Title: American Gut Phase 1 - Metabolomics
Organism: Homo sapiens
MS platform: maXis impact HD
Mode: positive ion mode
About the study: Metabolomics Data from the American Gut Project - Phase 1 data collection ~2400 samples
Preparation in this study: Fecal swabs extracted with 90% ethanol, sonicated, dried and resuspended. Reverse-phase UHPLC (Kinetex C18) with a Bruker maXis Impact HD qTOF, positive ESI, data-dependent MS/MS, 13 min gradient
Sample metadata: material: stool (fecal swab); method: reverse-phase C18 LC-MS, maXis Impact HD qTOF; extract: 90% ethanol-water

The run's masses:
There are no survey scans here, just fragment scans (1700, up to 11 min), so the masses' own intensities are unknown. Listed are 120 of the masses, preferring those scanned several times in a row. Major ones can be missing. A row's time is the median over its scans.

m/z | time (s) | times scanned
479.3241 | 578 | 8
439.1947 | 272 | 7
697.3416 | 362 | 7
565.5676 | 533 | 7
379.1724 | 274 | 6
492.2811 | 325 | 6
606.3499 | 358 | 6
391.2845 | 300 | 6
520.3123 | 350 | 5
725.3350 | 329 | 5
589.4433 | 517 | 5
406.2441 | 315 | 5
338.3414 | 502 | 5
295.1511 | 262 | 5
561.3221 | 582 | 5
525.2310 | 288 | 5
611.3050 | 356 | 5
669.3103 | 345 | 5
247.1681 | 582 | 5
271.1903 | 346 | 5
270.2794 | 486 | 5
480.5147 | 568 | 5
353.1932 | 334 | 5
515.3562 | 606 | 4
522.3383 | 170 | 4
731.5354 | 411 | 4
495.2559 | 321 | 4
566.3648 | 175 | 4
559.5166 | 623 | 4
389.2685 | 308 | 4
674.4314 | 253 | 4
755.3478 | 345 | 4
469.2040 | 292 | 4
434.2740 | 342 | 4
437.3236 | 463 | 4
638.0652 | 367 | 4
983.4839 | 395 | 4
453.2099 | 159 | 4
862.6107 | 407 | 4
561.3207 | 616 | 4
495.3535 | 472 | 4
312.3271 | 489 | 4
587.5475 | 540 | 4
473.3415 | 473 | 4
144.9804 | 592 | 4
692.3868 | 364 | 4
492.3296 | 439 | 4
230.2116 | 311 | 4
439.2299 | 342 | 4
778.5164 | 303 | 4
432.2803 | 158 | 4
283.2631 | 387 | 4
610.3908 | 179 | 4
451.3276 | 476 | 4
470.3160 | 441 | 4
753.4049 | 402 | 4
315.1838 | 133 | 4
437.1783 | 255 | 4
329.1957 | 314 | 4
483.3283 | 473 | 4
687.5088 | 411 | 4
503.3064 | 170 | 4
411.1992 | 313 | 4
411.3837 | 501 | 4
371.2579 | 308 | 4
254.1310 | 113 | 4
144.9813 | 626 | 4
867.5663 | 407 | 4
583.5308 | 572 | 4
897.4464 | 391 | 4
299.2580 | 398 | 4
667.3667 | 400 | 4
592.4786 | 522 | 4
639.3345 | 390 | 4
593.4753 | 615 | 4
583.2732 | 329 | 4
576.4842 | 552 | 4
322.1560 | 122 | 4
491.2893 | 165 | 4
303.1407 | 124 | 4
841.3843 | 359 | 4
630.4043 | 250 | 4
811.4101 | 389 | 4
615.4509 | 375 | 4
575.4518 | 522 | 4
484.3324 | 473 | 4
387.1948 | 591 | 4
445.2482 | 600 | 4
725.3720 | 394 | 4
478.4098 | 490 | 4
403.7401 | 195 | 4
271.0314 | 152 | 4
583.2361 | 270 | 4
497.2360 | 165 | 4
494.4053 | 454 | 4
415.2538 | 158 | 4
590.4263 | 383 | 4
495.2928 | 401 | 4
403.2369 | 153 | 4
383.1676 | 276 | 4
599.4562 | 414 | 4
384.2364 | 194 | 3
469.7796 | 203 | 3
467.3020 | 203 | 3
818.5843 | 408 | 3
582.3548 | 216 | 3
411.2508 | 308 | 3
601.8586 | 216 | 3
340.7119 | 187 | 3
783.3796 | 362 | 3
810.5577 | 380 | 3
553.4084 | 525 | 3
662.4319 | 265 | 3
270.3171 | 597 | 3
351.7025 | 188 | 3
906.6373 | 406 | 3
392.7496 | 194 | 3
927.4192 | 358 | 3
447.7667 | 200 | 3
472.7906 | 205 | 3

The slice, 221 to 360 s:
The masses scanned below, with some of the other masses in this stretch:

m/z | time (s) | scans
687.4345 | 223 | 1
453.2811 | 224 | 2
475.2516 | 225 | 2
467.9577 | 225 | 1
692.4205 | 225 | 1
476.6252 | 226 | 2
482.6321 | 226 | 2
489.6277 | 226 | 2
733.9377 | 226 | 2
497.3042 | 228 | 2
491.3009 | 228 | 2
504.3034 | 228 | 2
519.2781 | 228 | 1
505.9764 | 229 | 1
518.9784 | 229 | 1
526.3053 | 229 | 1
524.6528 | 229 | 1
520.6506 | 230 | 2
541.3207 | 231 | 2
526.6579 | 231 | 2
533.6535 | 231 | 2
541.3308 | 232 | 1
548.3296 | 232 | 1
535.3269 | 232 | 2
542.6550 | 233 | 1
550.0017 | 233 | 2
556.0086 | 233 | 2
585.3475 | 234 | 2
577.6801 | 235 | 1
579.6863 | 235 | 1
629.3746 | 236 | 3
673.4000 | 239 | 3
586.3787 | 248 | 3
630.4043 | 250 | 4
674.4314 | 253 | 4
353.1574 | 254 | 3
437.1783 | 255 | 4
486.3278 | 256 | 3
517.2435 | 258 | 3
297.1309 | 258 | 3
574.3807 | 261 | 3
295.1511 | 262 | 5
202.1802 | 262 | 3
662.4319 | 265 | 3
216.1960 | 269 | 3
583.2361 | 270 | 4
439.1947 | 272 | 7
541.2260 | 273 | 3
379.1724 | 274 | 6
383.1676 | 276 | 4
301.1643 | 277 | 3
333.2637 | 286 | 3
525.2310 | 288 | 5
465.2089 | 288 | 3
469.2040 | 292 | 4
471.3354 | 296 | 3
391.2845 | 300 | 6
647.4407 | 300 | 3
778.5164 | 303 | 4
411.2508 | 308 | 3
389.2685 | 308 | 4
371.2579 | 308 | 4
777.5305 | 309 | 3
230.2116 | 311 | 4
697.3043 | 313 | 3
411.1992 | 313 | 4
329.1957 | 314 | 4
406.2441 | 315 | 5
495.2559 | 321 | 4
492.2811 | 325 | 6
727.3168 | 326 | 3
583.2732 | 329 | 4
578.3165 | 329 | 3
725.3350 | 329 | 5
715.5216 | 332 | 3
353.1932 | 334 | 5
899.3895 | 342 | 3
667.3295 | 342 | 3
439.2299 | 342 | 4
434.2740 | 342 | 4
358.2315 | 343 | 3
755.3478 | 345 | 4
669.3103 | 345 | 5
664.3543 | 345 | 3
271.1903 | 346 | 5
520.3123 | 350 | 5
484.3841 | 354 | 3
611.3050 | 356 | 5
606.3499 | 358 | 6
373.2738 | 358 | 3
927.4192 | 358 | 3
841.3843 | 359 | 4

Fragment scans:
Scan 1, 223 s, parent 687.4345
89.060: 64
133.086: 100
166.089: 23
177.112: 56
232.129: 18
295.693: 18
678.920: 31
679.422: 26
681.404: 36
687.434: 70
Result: Small ions: 89.060 C4H9O2+.

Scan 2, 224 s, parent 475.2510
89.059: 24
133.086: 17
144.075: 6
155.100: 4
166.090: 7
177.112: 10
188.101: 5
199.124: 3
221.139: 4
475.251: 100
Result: C21H40NaO10+; most likely C21H40O10 as [M+Na]+. No structure assigned. This ion alone may not settle the call. Confidence 0.82.
Annotated peaks:
475.251 = C21H40NaO10+ (precursor)
221.139 = C10H21O5+
89.059 = C4H9O2+

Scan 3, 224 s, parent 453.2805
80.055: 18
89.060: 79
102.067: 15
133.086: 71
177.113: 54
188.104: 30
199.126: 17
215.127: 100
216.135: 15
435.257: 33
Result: Small ions: 89.060 C4H9O2+.

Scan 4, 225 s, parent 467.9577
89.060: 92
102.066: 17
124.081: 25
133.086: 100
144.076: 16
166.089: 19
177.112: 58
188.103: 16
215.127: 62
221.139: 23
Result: Small ions: 89.060 C4H9O2+.

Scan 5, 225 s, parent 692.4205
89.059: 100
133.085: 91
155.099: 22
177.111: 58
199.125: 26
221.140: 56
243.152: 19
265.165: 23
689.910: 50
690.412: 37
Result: Ion formula probably C34H62NO13+. A better scan would help confirm this. Confidence 0.83.
Annotated peaks:
265.165 = C12H25O6+
221.140 = C13H19NO2+•
89.059 = C4H9O2+

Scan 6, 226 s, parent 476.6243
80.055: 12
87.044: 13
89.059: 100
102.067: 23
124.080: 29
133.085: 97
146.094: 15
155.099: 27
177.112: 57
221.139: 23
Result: Small ions: 89.059 C4H9O2+, 87.044 C4H7O2+.

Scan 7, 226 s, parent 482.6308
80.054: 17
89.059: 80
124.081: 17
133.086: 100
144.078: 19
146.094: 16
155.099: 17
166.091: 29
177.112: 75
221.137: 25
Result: Small ions: 89.059 C4H9O2+.

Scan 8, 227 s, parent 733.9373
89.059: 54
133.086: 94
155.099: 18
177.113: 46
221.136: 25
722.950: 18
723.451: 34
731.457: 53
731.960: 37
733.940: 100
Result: Small ions: 89.059 C4H9O2+.

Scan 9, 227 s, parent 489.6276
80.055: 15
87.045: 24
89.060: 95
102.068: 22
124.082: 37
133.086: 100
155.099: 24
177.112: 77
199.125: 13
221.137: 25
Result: Small ions: 89.060 C4H9O2+, 87.045 C4H7O2+.

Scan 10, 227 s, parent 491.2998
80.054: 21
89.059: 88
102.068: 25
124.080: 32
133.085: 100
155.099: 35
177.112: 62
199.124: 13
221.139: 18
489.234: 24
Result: Ion formula probably C28H43O7+. This ion alone may not settle the call. Confidence 0.64.

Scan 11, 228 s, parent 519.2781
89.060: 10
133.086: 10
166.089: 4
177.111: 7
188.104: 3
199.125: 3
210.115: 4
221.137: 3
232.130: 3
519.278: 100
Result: Ion formula probably C25H43O11+. A better scan would help confirm this. Confidence 0.90.
Annotated peaks:
519.278 = C25H43O11+ (precursor)
221.137 = C10H21O5+
89.060 = C4H9O2+
Possible structures for C25H42O11 [M+H]+ (probability):
O=Cc1ccc(OCCOCCOCCOCCOCCOCCOCCOCCOCCO)cc1 (0.17)
other (0.83)

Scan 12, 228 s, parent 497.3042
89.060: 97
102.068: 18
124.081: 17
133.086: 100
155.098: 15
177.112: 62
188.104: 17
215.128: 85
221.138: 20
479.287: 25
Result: Small ions: 89.060 C4H9O2+.

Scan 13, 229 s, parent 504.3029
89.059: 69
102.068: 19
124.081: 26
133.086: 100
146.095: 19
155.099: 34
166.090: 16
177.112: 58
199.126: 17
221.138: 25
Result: Ion formula probably C21H46NO12+. A better scan would help confirm this. Confidence 0.80.
Annotated peaks:
221.138 = C10H21O5+
89.059 = C4H9O2+

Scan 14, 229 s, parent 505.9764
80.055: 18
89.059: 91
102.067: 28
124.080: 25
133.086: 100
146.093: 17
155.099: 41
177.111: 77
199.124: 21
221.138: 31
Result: Small ions: 89.059 C4H9O2+.

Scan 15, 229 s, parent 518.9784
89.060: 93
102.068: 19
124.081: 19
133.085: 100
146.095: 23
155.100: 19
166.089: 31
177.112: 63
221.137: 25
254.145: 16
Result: Small ions: 146.095 C10H12N+, 89.060 C4H9O2+.

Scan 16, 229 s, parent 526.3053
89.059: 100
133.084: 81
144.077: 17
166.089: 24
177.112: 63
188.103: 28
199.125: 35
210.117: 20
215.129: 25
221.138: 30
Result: Small ions: 89.059 C4H9O2+.

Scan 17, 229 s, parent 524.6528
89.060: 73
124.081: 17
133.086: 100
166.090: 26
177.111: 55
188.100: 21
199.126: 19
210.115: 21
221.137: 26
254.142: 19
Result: Small ions: 89.060 C4H9O2+.

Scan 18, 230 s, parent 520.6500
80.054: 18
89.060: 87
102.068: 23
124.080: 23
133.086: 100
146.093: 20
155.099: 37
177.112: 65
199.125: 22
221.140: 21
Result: Small ions: 89.060 C4H9O2+.

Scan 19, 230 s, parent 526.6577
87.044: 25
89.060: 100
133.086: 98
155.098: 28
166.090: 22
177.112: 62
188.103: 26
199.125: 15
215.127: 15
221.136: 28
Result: Small ions: 89.060 C4H9O2+, 87.044 C4H7O2+.

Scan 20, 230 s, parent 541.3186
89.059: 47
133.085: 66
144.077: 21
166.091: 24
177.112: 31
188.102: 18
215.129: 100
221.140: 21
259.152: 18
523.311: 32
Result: Ion formula probably C25H49O12+. Confidence 0.71.
Annotated peaks:
523.311 = C25H47O11+
259.152 = C13H23O5+
215.129 = C11H19O4+
89.059 = C4H9O2+
Possible structures for C25H48O12 [M+H]+ (probability):
O=C(O)CCCCCCCC(=O)OCCOCCOCCOCCOCCOCCOCCOCCO (in silico) (0.17)
other (0.83)

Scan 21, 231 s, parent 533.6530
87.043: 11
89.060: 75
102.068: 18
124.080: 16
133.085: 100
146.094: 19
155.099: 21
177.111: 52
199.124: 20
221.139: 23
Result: Small ions: 89.060 C4H9O2+, 87.043 C4H7O2+.

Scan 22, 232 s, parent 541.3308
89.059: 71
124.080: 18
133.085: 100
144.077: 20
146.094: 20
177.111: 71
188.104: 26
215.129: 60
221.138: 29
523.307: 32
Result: Ion formula probably C27H50NaO9+. The call may need more than this one scan. Confidence 0.56.
Annotated peaks:
221.138 = C10H21O5+
215.129 = C11H19O4+
89.059 = C4H9O2+
Possible structures for C27H50O9 [M+Na]+ (probability):
CCCCCCCCC(CC(=O)O)OC(=O)CC(CCCCCCC)OC1OC(C)C(O)C(O)C1O (in silico) (0.08)
CCCCCCCC(CC(=O)OC)OC(=O)CC(CCCCCCC)OC1OC(C)C(O)C(O)C1O (in silico) (0.03)
other (0.89)

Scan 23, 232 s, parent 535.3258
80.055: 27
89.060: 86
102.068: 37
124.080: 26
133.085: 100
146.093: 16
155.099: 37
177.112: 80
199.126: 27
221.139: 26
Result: Small ions: 89.060 C4H9O2+.

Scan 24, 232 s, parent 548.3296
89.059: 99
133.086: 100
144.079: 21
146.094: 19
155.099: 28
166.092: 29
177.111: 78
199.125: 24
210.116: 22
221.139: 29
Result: Small ions: 89.059 C4H9O2+.

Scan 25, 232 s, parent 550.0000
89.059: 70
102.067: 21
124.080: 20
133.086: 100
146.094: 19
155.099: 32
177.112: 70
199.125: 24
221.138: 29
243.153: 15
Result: Small ions: 89.059 C4H9O2+.

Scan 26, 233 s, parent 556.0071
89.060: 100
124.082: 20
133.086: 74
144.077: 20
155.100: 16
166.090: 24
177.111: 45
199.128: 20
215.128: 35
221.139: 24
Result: Small ions: 89.060 C4H9O2+.

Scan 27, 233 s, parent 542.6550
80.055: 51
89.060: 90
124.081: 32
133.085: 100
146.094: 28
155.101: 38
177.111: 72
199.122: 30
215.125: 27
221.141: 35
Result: Small ions: 89.060 C4H9O2+.

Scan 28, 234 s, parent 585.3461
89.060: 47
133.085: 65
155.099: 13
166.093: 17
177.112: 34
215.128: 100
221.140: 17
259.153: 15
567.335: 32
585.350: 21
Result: C27H53O13+; most likely C27H52O13 as [M+H]+. No structure assigned. Confidence 0.77.
Annotated peaks:
585.350 = C27H53O13+ (precursor)
567.335 = C27H51O12+
259.153 = C13H23O5+
215.128 = C11H19O4+
89.060 = C4H9O2+
Possible structures for C27H52O13 [M+H]+ (probability):
O=C(O)CCCCCCCC(=O)OCCOCCOCCOCCOCCOCCOCCOCCOCCO (in silico) (0.10)
C#CCOCCOCCOCCOCCOCCOCCOCCOCCOCCOCCOCCOCCO (0.06)
other (0.84)

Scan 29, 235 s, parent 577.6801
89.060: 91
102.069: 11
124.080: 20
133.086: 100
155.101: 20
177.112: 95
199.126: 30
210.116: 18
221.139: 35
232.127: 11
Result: Small ions: 89.060 C4H9O2+.

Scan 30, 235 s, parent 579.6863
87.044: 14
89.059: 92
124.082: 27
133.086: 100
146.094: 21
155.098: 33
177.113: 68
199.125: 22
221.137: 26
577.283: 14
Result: Small ions: 89.059 C4H9O2+, 87.044 C4H7O2+.

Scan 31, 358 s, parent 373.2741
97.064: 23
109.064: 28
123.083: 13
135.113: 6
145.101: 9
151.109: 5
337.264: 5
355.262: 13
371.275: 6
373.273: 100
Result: Ion formula C24H37O3+; adduct and structure open. Confidence 0.99. Class: Steroids and steroid derivatives.
Annotated peaks:
373.273 = C24H37O3+ (precursor)
355.262 = C24H35O2+
145.101 = C11H13+
109.064 = C7H9O+
97.064 = C6H9O+
Possible structures for C24H36O3 [M+H]+ (probability):
CC(=O)OCC(C)C1CCC2C3CCC4=CC(=O)CCC4(C)C3CCC12C (0.12)
CC(C)OCC(=O)C1CCC2C3CCC4=CC(=O)CCC4(C)C3CCC12C (0.05)
COC(=O)CC(C)C1CCC2C3CCC4=CC(=O)CCC4(C)C3CCC12C (0.04)
CC(C)C(=O)OC1(C)CCC2C3CCC4=CC(=O)CCC4(C)C3CCC21C (0.04)
Testosterone valerate, CCCCC(=O)OC1CCC2C3CCC4=CC(=O)CCC4(C)C3CCC12C (0.03)
other (0.72)

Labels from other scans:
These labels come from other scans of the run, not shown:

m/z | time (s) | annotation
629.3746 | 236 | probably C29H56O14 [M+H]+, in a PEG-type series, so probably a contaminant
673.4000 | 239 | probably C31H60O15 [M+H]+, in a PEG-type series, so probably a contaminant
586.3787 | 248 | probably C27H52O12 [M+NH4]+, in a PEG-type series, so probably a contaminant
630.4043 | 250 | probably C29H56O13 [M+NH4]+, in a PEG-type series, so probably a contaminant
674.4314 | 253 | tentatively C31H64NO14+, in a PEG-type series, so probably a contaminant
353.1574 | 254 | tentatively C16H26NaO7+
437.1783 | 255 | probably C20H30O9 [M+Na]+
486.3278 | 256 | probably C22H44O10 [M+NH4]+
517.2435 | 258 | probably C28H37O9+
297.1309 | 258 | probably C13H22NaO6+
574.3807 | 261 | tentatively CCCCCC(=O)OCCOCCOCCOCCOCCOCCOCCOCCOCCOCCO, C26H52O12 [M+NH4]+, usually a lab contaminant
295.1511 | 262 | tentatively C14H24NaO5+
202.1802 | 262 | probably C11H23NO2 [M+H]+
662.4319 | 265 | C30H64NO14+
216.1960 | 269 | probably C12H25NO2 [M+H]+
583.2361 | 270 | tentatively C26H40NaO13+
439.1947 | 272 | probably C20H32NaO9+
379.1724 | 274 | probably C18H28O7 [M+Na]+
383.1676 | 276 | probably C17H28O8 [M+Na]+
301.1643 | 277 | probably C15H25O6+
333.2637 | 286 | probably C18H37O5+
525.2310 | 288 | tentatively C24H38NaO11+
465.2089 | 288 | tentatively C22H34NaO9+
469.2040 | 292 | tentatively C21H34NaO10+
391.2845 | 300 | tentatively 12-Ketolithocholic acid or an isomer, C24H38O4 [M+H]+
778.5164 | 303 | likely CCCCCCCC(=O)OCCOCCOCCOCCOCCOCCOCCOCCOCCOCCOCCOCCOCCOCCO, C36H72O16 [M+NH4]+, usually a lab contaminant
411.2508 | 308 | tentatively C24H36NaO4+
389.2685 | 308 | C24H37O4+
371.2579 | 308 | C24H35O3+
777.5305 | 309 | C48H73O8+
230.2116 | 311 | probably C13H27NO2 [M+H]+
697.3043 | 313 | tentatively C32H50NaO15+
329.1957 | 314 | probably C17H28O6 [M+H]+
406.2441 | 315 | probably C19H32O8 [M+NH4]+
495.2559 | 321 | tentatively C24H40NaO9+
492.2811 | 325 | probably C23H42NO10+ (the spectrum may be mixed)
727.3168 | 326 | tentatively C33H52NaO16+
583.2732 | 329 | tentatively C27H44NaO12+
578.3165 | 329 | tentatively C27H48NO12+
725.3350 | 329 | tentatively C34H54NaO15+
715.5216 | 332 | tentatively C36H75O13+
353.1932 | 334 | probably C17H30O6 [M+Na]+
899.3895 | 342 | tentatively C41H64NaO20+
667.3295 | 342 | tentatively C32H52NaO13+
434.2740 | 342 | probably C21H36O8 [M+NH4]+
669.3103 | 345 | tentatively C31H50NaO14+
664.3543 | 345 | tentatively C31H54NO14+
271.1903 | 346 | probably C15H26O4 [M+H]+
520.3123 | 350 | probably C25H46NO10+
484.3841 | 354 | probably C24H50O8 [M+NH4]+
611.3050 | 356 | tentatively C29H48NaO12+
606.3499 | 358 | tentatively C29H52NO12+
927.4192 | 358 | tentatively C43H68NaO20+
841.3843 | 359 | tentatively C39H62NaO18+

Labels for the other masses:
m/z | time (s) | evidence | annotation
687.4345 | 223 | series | probably an ethoxylated polymer, in a series 44.026 Da apart in neutral mass
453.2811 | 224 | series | probably an ethoxylated polymer, in a series 44.026 Da apart in neutral mass
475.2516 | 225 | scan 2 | probably C21H40O10 [M+Na]+
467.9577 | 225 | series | probably an ethoxylated polymer, in a series 44.026 Da apart in neutral mass
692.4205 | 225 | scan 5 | tentatively C34H62NO13+, in a PEG-type series, so probably a contaminant
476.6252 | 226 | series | probably an ethoxylated polymer, in a series 44.026 Da apart in neutral mass
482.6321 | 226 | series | probably an ethoxylated polymer, in a series 44.026 Da apart in neutral mass
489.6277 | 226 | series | probably an ethoxylated polymer, in a series 44.026 Da apart in neutral mass
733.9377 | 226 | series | probably an ethoxylated polymer, in a series 44.026 Da apart in neutral mass
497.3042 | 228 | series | probably an ethoxylated polymer, in a series 44.026 Da apart in neutral mass
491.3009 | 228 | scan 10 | tentatively C28H43O7+, in a PEG-type series, so probably a contaminant
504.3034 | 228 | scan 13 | tentatively C21H46NO12+, in a PEG-type series, so probably a contaminant
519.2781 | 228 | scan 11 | tentatively C25H43O11+
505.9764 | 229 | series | probably an ethoxylated polymer, in a series 44.026 Da apart in neutral mass
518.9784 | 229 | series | probably an ethoxylated polymer, in a series 44.026 Da apart in neutral mass
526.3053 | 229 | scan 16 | unknown
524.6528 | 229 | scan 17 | unknown
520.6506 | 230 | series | probably an ethoxylated polymer, in a series 44.026 Da apart in neutral mass
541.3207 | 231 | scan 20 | tentatively C25H49O12+, in a PEG-type series, so probably a contaminant
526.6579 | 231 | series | probably an ethoxylated polymer, in a series 44.026 Da apart in neutral mass
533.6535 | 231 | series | probably an ethoxylated polymer, in a series 44.026 Da apart in neutral mass
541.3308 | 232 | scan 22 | tentatively C27H50NaO9+, in a PEG-type series, so probably a contaminant
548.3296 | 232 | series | probably an ethoxylated polymer, in a series 44.026 Da apart in neutral mass
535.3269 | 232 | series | probably an ethoxylated polymer, in a series 44.026 Da apart in neutral mass
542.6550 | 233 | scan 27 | unknown
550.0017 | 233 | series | probably an ethoxylated polymer, in a series 44.026 Da apart in neutral mass
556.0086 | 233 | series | probably an ethoxylated polymer, in a series 44.026 Da apart in neutral mass
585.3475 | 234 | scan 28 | probably C27H52O13 [M+H]+, in a PEG-type series, so probably a contaminant
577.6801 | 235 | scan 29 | unknown
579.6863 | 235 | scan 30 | unknown
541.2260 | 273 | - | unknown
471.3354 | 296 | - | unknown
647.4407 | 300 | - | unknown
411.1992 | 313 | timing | probably [M+Na]+ of the molecule that gives 406.2441 (C19H32O8)
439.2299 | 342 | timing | probably [M+Na]+ of the molecule that gives 434.2740 (C21H36O8)
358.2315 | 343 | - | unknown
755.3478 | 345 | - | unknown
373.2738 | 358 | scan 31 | C24H37O3+

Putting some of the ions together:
- At 315 s, 2 masses probably come from one molecule, C19H32O8: 406.2441 [M+NH4]+ and 411.1992 [M+Na]+.
- At 342 s, 2 masses probably come from one molecule, C21H36O8: 434.2740 [M+NH4]+ and 439.2299 [M+Na]+.